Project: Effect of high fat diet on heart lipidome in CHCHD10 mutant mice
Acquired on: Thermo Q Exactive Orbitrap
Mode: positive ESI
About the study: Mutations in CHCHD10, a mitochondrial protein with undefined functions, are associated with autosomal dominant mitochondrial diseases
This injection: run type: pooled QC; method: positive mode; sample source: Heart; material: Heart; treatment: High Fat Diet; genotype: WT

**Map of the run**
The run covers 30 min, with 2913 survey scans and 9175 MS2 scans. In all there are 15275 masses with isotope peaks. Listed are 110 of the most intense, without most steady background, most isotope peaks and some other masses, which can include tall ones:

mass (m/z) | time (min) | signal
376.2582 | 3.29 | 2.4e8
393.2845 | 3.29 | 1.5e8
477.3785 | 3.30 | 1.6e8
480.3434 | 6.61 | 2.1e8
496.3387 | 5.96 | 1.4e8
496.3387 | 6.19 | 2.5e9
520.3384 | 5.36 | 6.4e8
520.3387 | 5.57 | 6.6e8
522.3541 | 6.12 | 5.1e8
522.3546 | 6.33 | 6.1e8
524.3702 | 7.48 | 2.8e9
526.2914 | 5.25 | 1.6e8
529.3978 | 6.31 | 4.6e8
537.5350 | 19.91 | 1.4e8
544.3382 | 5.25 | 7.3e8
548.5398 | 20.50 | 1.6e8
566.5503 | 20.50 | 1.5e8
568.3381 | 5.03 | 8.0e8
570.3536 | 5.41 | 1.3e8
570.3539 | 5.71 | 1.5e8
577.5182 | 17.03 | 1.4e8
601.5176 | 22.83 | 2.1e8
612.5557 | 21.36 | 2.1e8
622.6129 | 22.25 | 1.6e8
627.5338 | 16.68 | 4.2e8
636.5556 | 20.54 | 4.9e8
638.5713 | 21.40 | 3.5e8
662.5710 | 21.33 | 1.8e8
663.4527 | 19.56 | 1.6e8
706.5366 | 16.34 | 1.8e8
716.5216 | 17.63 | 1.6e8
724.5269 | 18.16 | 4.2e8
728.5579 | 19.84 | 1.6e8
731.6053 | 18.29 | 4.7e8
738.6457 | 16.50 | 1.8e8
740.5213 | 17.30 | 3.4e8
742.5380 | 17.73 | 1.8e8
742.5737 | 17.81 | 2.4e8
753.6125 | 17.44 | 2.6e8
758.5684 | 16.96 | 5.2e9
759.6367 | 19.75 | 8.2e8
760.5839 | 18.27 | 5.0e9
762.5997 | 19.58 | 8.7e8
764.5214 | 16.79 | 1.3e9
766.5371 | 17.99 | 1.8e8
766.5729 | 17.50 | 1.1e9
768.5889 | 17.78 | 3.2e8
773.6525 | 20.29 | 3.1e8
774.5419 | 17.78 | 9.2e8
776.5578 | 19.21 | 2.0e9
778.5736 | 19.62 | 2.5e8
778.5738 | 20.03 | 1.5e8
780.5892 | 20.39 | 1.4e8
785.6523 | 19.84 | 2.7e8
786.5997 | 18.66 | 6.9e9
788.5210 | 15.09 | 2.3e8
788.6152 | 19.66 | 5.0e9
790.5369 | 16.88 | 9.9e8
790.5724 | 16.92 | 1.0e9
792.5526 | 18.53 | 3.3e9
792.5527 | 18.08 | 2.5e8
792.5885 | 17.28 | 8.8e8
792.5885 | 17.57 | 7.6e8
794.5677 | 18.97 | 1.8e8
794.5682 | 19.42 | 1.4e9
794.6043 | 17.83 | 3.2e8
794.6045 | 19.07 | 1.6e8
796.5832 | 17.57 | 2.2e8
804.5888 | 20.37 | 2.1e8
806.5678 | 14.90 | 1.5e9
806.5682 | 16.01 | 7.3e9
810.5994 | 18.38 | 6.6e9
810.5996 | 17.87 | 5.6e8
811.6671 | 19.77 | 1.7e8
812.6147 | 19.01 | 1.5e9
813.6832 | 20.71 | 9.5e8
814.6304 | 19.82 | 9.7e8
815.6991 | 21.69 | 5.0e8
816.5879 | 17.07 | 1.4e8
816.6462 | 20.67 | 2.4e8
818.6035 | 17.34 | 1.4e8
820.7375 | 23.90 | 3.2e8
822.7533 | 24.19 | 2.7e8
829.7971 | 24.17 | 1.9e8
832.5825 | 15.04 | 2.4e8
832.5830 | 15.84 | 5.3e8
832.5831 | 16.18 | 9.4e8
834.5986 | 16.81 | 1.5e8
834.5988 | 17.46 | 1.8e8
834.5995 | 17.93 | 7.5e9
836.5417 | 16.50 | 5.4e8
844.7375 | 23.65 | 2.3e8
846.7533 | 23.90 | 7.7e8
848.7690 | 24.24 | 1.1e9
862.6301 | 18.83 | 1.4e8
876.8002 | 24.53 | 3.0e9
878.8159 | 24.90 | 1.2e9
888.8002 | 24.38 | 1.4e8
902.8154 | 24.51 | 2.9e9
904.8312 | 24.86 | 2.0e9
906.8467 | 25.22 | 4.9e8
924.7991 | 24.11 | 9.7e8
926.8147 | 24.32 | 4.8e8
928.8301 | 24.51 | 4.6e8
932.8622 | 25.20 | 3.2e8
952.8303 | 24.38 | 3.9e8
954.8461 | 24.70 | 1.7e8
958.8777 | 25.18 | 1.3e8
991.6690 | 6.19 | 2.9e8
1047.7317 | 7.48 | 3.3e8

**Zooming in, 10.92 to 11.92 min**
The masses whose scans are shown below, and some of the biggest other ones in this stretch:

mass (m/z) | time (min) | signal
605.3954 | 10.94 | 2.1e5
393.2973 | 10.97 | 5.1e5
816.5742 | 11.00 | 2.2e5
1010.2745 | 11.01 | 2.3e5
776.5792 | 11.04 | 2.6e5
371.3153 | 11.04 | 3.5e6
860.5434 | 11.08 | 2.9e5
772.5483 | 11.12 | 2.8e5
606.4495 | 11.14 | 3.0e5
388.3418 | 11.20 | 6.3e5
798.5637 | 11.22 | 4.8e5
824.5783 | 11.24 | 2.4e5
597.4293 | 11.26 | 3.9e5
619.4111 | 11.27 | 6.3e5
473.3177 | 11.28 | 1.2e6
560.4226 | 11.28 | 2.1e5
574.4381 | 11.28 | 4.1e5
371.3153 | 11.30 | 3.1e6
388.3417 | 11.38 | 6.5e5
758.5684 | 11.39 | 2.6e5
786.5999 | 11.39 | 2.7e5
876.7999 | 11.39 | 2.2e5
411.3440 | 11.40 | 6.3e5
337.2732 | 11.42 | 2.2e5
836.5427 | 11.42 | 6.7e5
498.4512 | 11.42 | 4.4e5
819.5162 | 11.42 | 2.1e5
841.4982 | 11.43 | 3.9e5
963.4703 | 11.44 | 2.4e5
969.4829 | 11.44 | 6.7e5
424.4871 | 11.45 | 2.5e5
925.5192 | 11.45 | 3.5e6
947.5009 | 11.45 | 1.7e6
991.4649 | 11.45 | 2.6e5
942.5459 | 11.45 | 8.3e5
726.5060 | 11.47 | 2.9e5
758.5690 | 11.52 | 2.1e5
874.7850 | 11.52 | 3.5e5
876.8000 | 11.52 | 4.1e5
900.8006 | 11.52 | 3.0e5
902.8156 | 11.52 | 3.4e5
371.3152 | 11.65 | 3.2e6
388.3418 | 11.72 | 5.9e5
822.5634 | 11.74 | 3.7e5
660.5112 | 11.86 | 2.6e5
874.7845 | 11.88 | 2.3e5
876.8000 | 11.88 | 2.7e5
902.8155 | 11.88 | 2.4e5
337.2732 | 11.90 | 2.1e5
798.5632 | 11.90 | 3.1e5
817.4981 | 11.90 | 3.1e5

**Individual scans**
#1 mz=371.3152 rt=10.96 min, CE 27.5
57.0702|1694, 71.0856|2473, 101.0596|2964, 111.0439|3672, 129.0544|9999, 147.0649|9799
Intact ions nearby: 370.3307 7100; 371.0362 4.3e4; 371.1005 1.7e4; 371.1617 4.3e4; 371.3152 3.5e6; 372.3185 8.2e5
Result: Neutral formula C22H42O4 ([M+H]+); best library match Di(2-ethylhexyl) adipate, SMILES O=C(CCCCC(=O)OCC(CC)CCCC)OCC(CC)CCCC.
Peak assignments:
- 147.0649 = C6H11O4+
- 129.0544 = C6H9O3+
- 111.0439 = C6H7O2+
- 101.0596 = C5H9O2+
- 71.0856 = C5H11+
- 57.0702 = C4H9+ (piece *CCCC)

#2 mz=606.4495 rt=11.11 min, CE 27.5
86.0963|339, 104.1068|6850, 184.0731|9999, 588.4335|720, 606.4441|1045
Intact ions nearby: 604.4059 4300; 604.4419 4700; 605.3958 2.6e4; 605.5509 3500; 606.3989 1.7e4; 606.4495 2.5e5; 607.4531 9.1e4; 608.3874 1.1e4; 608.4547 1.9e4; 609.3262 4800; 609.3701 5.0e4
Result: lysophosphatidylcholine; LPC 24:1; C32H64NO7P; [M+H]+.
Peak assignments:
- 606.4441 = C32H65NO7P+ precursor
- 104.1068 = C5H14NO+

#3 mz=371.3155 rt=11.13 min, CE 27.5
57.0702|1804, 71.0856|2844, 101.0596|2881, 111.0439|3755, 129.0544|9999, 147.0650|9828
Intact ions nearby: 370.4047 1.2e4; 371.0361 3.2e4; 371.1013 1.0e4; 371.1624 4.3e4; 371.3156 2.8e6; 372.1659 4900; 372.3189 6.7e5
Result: Di(2-ethylhexyl) adipate, C22H42O4, [M+H]+, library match (level 2). SMILES O=C(CCCCC(=O)OCC(CC)CCCC)OCC(CC)CCCC A positional isomer or stereoisomer could give the same spectrum.
Peak assignments:
- 147.0650 = C6H11O4+
- 129.0544 = C6H9O3+
- 111.0439 = C6H7O2+
- 101.0596 = C5H9O2+
- 71.0856 = C5H11+
- 57.0702 = C4H9+ (piece *CCCC)

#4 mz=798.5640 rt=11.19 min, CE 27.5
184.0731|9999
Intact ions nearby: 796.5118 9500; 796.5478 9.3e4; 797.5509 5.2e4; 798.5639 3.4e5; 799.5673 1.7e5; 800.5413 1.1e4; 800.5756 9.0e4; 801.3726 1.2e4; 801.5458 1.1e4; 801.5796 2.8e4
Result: Lipid PC 36:4;O (C44H80NO9P, [M+H]+); chains and positions are not fixed.

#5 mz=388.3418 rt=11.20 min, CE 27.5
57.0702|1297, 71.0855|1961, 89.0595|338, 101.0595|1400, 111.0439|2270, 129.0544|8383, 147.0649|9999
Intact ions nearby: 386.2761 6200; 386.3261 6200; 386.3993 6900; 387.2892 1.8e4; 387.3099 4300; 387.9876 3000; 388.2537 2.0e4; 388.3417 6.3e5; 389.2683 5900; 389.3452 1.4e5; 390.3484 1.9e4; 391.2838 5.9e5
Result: The ion is C22H46NO4+. Likely class: Fatty Acyls.
Peak assignments:
- 147.0649 = C6H11O4+
- 129.0544 = C6H9O3+
- 111.0439 = C6H7O2+
- 101.0595 = C5H9O2+
- 71.0855 = C5H11+
- 57.0702 = C4H9+

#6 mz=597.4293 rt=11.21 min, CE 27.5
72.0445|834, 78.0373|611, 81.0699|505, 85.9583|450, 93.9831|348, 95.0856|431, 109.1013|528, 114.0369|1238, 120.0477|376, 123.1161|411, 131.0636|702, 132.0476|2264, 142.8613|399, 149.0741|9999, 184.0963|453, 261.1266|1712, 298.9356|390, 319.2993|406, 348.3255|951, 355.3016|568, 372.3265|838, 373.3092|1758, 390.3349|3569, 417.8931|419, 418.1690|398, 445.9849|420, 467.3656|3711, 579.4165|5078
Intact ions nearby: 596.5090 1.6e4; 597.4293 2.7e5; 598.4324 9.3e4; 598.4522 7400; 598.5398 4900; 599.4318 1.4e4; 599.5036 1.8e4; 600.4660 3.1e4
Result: Small ions: 109.1013 C8H13+, 81.0699 C6H9+, 72.0445 C3H6NO+. Tentative formulas, best first: C33H61N2O5S+, score 0.20. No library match.

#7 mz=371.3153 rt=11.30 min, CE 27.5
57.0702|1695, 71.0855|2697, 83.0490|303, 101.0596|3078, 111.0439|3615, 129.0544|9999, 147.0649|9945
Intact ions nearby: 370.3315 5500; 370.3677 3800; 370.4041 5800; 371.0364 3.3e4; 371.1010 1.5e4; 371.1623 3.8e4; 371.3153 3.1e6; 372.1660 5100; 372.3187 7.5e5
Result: C22H42O4, seen as [M+H]+. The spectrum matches Di(2-ethylhexyl) adipate, CCCCC(CC)COC(=O)CCCCC(=O)OCC(CC)CCCC (MSI level 2). (Lipids and lipid-like molecules > Fatty Acyls).
Peak assignments:
- 147.0649 = C6H11O4+
- 129.0544 = C6H9O3+
- 111.0439 = C6H7O2+
- 101.0596 = C5H9O2+
- 71.0855 = C5H11+
- 57.0702 = C4H9+ (piece *CCCC)

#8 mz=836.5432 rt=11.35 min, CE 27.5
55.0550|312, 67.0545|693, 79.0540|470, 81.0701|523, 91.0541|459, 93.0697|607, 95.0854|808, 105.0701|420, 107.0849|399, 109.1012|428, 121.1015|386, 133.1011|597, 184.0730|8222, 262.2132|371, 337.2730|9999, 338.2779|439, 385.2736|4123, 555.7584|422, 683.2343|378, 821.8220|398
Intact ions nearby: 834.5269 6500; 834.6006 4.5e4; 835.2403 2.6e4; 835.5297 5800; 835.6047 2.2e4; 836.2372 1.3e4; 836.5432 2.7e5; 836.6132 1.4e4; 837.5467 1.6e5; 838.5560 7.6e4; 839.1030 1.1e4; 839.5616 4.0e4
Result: C46H79NO10P+; most likely C46H78NO10P as [M+H]+. No structure assigned. Likely class: Glycerophospholipids.
Peak assignments:
- 385.2736 = C25H37O3+
- 337.2730 = C21H37O3+
- 133.1011 = C10H13+
- 109.1012 = C8H13+
- 105.0701 = C8H9+
- 95.0854 = C7H11+
- 93.0697 = C7H9+
- 91.0541 = C7H7+
- 81.0701 = C6H9+
- 79.0540 = C6H7+
- 67.0545 = C5H7+

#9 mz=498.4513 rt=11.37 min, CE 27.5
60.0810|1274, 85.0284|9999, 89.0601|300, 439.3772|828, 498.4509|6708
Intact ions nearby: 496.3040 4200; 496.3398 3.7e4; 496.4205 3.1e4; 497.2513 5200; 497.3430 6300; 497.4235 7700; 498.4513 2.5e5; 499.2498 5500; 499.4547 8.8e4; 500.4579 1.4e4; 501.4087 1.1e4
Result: Fragments are those of a acylcarnitine. Mass fits CAR 23:0, C30H59NO4, as [M+H]+.
Peak assignments:
- 498.4509 = C30H60NO4+ precursor
- 439.3772 = C27H51O4+
- 85.0284 = C4H5O2+
- 60.0810 = C3H10N+

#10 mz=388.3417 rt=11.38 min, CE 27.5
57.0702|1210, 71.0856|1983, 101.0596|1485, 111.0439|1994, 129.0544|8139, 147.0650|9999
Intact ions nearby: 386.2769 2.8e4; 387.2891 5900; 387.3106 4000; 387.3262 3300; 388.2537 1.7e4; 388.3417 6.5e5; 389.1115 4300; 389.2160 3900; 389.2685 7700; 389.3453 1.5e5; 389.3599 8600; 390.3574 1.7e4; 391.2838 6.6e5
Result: The ion is C22H46NO4+. Likely class: Fatty Acyls.
Peak assignments:
- 147.0650 = C6H11O4+
- 129.0544 = C6H9O3+
- 111.0439 = C6H7O2+
- 101.0596 = C5H9O2+
- 71.0856 = C5H11+
- 57.0702 = C4H9+

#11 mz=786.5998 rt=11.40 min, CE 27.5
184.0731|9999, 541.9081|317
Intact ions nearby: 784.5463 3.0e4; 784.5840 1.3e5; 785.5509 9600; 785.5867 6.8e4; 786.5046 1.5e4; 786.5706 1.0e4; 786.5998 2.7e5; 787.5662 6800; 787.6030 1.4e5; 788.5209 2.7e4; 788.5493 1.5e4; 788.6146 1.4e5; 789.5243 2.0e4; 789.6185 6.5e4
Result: phosphatidylcholine; PC 36:2; C44H84NO8P; [M+H]+. Sum composition; the individual chains are not resolved.

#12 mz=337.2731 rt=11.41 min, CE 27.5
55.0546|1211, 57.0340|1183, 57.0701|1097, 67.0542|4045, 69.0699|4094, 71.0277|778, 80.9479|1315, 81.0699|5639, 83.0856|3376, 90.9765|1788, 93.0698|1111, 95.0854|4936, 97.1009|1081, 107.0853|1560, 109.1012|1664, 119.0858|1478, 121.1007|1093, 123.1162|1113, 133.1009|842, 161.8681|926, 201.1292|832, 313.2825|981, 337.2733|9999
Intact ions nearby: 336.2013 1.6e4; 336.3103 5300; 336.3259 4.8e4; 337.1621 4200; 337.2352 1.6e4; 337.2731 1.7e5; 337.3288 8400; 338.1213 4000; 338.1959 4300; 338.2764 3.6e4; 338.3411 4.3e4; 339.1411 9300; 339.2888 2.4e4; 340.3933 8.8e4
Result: The ion is C21H37O3+.
Peak assignments:
- 337.2733 = C21H37O3+ precursor
- 133.1009 = C10H13+
- 123.1162 = C9H15+
- 121.1007 = C9H13+
- 119.0858 = C9H11+
- 109.1012 = C8H13+
- 107.0853 = C8H11+
- 97.1009 = C7H13+
- 95.0854 = C7H11+
- 93.0698 = C7H9+
- 83.0856 = C6H11+
- 81.0699 = C6H9+
- 69.0699 = C5H9+
- 67.0542 = C5H7+
- 57.0701 = C4H9+
- 57.0340 = C3H5O+
- 55.0546 = C4H7+

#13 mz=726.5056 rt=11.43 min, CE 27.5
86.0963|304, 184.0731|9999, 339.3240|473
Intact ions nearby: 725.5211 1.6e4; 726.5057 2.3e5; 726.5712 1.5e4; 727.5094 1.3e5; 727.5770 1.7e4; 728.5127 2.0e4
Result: Fragments are those of a phosphatidylcholine. Mass fits PC 32:4, C40H72NO8P, as [M+H]+. Sum composition; the individual chains are not resolved.
Peak assignments:
- 339.3240 = C22H43O2+

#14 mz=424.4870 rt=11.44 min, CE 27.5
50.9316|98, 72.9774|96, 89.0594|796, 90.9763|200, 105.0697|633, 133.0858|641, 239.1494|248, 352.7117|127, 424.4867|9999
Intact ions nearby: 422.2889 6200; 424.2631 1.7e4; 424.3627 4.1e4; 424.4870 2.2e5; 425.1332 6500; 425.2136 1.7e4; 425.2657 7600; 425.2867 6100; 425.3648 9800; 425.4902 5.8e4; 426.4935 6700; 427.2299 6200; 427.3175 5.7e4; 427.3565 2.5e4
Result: Small ions: 133.0858 C6H13O3+, 105.0697 C8H9+, 89.0594 C4H9O2+. No confident formula. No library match.

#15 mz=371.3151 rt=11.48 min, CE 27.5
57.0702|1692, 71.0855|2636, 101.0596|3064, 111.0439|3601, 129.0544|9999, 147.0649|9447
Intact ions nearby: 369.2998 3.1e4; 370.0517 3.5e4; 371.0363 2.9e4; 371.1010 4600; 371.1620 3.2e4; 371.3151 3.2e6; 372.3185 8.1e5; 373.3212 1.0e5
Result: Level 2: Di(2-ethylhexyl) adipate | C22H42O4 | [M+H]+ | CCCCC(CC)COC(=O)CCCCC(=O)OCC(CC)CCCC. Compound class: Lipids and lipid-like molecules / Fatty Acyls.
Peak assignments:
- 147.0649 = C6H11O4+
- 129.0544 = C6H9O3+
- 111.0439 = C6H7O2+
- 101.0596 = C5H9O2+
- 71.0855 = C5H11+
- 57.0702 = C4H9+ (piece *CCCC)

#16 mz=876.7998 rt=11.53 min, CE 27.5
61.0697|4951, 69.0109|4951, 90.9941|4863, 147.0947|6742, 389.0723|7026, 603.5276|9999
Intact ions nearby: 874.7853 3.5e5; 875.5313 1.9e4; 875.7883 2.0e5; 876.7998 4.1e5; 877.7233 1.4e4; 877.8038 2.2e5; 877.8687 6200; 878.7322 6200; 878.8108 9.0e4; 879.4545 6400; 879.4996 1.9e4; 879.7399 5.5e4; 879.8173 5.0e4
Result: Ion formula probably C55H106NO6+. Much of the strong signal is not assigned to this ion.

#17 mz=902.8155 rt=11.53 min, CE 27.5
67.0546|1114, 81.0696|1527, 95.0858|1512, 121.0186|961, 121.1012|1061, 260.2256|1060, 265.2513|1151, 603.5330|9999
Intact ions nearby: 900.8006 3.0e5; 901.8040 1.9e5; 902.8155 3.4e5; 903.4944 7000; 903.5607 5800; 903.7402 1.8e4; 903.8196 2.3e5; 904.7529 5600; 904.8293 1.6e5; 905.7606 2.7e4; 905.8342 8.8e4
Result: [M+NH4]+ of TG 54:3, C57H104O6 (rule-based lipid annotation).
Peak assignments:
- 603.5330 = C39H71O4+
- 265.2513 = C18H33O+
- 121.1012 = C9H13+
- 95.0858 = C7H11+
- 81.0696 = C6H9+
- 67.0546 = C5H7+

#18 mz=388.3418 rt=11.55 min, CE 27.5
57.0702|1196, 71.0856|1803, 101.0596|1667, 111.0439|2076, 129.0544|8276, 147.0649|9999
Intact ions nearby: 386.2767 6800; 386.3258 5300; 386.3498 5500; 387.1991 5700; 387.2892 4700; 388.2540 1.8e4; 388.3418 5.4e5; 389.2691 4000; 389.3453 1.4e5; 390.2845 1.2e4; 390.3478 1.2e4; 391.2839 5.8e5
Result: The ion is C22H46NO4+. Likely class: Fatty Acyls.
Peak assignments:
- 147.0649 = C6H11O4+
- 129.0544 = C6H9O3+
- 111.0439 = C6H7O2+
- 101.0596 = C5H9O2+
- 71.0856 = C5H11+
- 57.0702 = C4H9+

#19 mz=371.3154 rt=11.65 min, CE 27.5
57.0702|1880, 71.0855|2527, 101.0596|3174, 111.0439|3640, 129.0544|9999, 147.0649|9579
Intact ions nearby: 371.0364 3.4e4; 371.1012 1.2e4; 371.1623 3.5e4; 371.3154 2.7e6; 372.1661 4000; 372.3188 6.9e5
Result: [M+H]+, C22H42O4, CCCCC(CC)COC(=O)CCCCC(=O)OCC(CC)CCCC, Di(2-ethylhexyl) adipate [level 2] No standard was run, so an isomer is possible.
Peak assignments:
- 147.0649 = C6H11O4+
- 129.0544 = C6H9O3+
- 111.0439 = C6H7O2+
- 101.0596 = C5H9O2+
- 71.0855 = C5H11+
- 57.0702 = C4H9+ (piece *CCCC)

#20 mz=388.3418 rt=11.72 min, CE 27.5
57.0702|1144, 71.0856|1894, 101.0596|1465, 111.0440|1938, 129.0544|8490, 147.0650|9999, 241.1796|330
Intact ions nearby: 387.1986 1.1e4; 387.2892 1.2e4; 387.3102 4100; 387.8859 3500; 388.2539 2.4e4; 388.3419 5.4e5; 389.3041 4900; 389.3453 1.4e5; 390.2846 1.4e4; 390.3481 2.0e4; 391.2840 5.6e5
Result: The ion is C22H46NO4+. Likely class: Fatty Acyls.
Peak assignments:
- 147.0650 = C6H11O4+
- 129.0544 = C6H9O3+
- 111.0440 = C6H7O2+
- 101.0596 = C5H9O2+
- 71.0856 = C5H11+
- 57.0702 = C4H9+

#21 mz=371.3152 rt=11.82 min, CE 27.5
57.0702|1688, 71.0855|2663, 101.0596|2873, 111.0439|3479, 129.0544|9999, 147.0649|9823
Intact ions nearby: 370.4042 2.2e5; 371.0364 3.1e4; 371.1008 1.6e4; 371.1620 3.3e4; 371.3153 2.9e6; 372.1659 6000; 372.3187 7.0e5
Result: Di(2-ethylhexyl) adipate, C22H42O4, [M+H]+, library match (level 2). SMILES CCCCC(CC)COC(=O)CCCCC(=O)OCC(CC)CCCC Regioisomers cannot be ruled out by MS2.
Peak assignments:
- 147.0649 = C6H11O4+
- 129.0544 = C6H9O3+
- 111.0439 = C6H7O2+
- 101.0596 = C5H9O2+
- 71.0855 = C5H11+
- 57.0702 = C4H9+ (piece *CCCC)

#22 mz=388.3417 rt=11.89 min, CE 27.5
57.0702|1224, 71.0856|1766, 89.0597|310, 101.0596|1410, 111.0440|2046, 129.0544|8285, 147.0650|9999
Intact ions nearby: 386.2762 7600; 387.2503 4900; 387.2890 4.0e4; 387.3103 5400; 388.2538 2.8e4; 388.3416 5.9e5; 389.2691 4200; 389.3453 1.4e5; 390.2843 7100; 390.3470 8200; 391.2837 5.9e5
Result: The ion is C22H46NO4+. Likely class: Fatty Acyls.
Peak assignments:
- 147.0650 = C6H11O4+
- 129.0544 = C6H9O3+
- 111.0440 = C6H7O2+
- 101.0596 = C5H9O2+
- 71.0856 = C5H11+
- 57.0702 = C4H9+

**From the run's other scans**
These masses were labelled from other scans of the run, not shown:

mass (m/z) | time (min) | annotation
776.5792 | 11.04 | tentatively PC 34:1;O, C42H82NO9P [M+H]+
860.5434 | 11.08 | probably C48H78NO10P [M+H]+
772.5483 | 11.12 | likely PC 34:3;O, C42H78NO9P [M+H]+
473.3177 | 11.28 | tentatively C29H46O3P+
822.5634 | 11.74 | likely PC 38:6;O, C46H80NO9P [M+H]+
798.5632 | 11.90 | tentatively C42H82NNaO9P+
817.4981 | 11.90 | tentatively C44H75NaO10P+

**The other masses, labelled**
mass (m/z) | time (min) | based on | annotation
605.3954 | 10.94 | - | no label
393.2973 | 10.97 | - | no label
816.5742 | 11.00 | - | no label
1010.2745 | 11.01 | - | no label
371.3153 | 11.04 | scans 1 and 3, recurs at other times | putatively Di(2-ethylhexyl) adipate, C22H42O4 [M+H]+, usually a lab contaminant (perhaps background, or a peak's tail)
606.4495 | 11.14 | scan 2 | LPC 24:1, C32H64NO7P [M+H]+
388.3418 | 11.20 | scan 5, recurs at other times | C22H46NO4+ (perhaps background, or a peak's tail)
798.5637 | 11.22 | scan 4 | PC 36:4;O, C44H80NO9P [M+H]+
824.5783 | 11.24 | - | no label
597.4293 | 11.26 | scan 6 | no label
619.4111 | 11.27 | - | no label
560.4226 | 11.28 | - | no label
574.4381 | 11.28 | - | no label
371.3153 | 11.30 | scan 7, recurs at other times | putatively Di(2-ethylhexyl) adipate, C22H42O4 [M+H]+, usually a lab contaminant (perhaps background, or a peak's tail)
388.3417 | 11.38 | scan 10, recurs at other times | C22H46NO4+ (perhaps background, or a peak's tail)
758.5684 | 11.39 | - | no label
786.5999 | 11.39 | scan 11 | PC 36:2, C44H84NO8P [M+H]+
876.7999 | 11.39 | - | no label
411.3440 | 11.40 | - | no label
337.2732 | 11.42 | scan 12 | C21H37O3+
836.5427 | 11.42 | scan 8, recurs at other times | probably C46H78NO10P [M+H]+ (perhaps background, or a peak's tail)
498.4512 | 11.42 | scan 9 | CAR 23:0, C30H59NO4 [M+H]+
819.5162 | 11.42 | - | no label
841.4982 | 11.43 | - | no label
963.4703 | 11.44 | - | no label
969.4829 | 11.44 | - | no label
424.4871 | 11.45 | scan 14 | no label
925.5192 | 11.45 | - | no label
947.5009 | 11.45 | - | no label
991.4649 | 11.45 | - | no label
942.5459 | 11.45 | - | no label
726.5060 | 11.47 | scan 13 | PC 32:4, C40H72NO8P [M+H]+
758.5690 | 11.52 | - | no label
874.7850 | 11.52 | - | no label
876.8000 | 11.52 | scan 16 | tentatively C55H106NO6+ (the spectrum may be mixed)
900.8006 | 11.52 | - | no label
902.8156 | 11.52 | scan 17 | TG 54:3, C57H104O6 [M+NH4]+
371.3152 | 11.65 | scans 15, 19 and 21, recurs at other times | putatively Di(2-ethylhexyl) adipate, C22H42O4 [M+H]+, usually a lab contaminant (perhaps background, or a peak's tail)
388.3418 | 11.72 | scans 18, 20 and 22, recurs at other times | C22H46NO4+ (perhaps background, or a peak's tail)
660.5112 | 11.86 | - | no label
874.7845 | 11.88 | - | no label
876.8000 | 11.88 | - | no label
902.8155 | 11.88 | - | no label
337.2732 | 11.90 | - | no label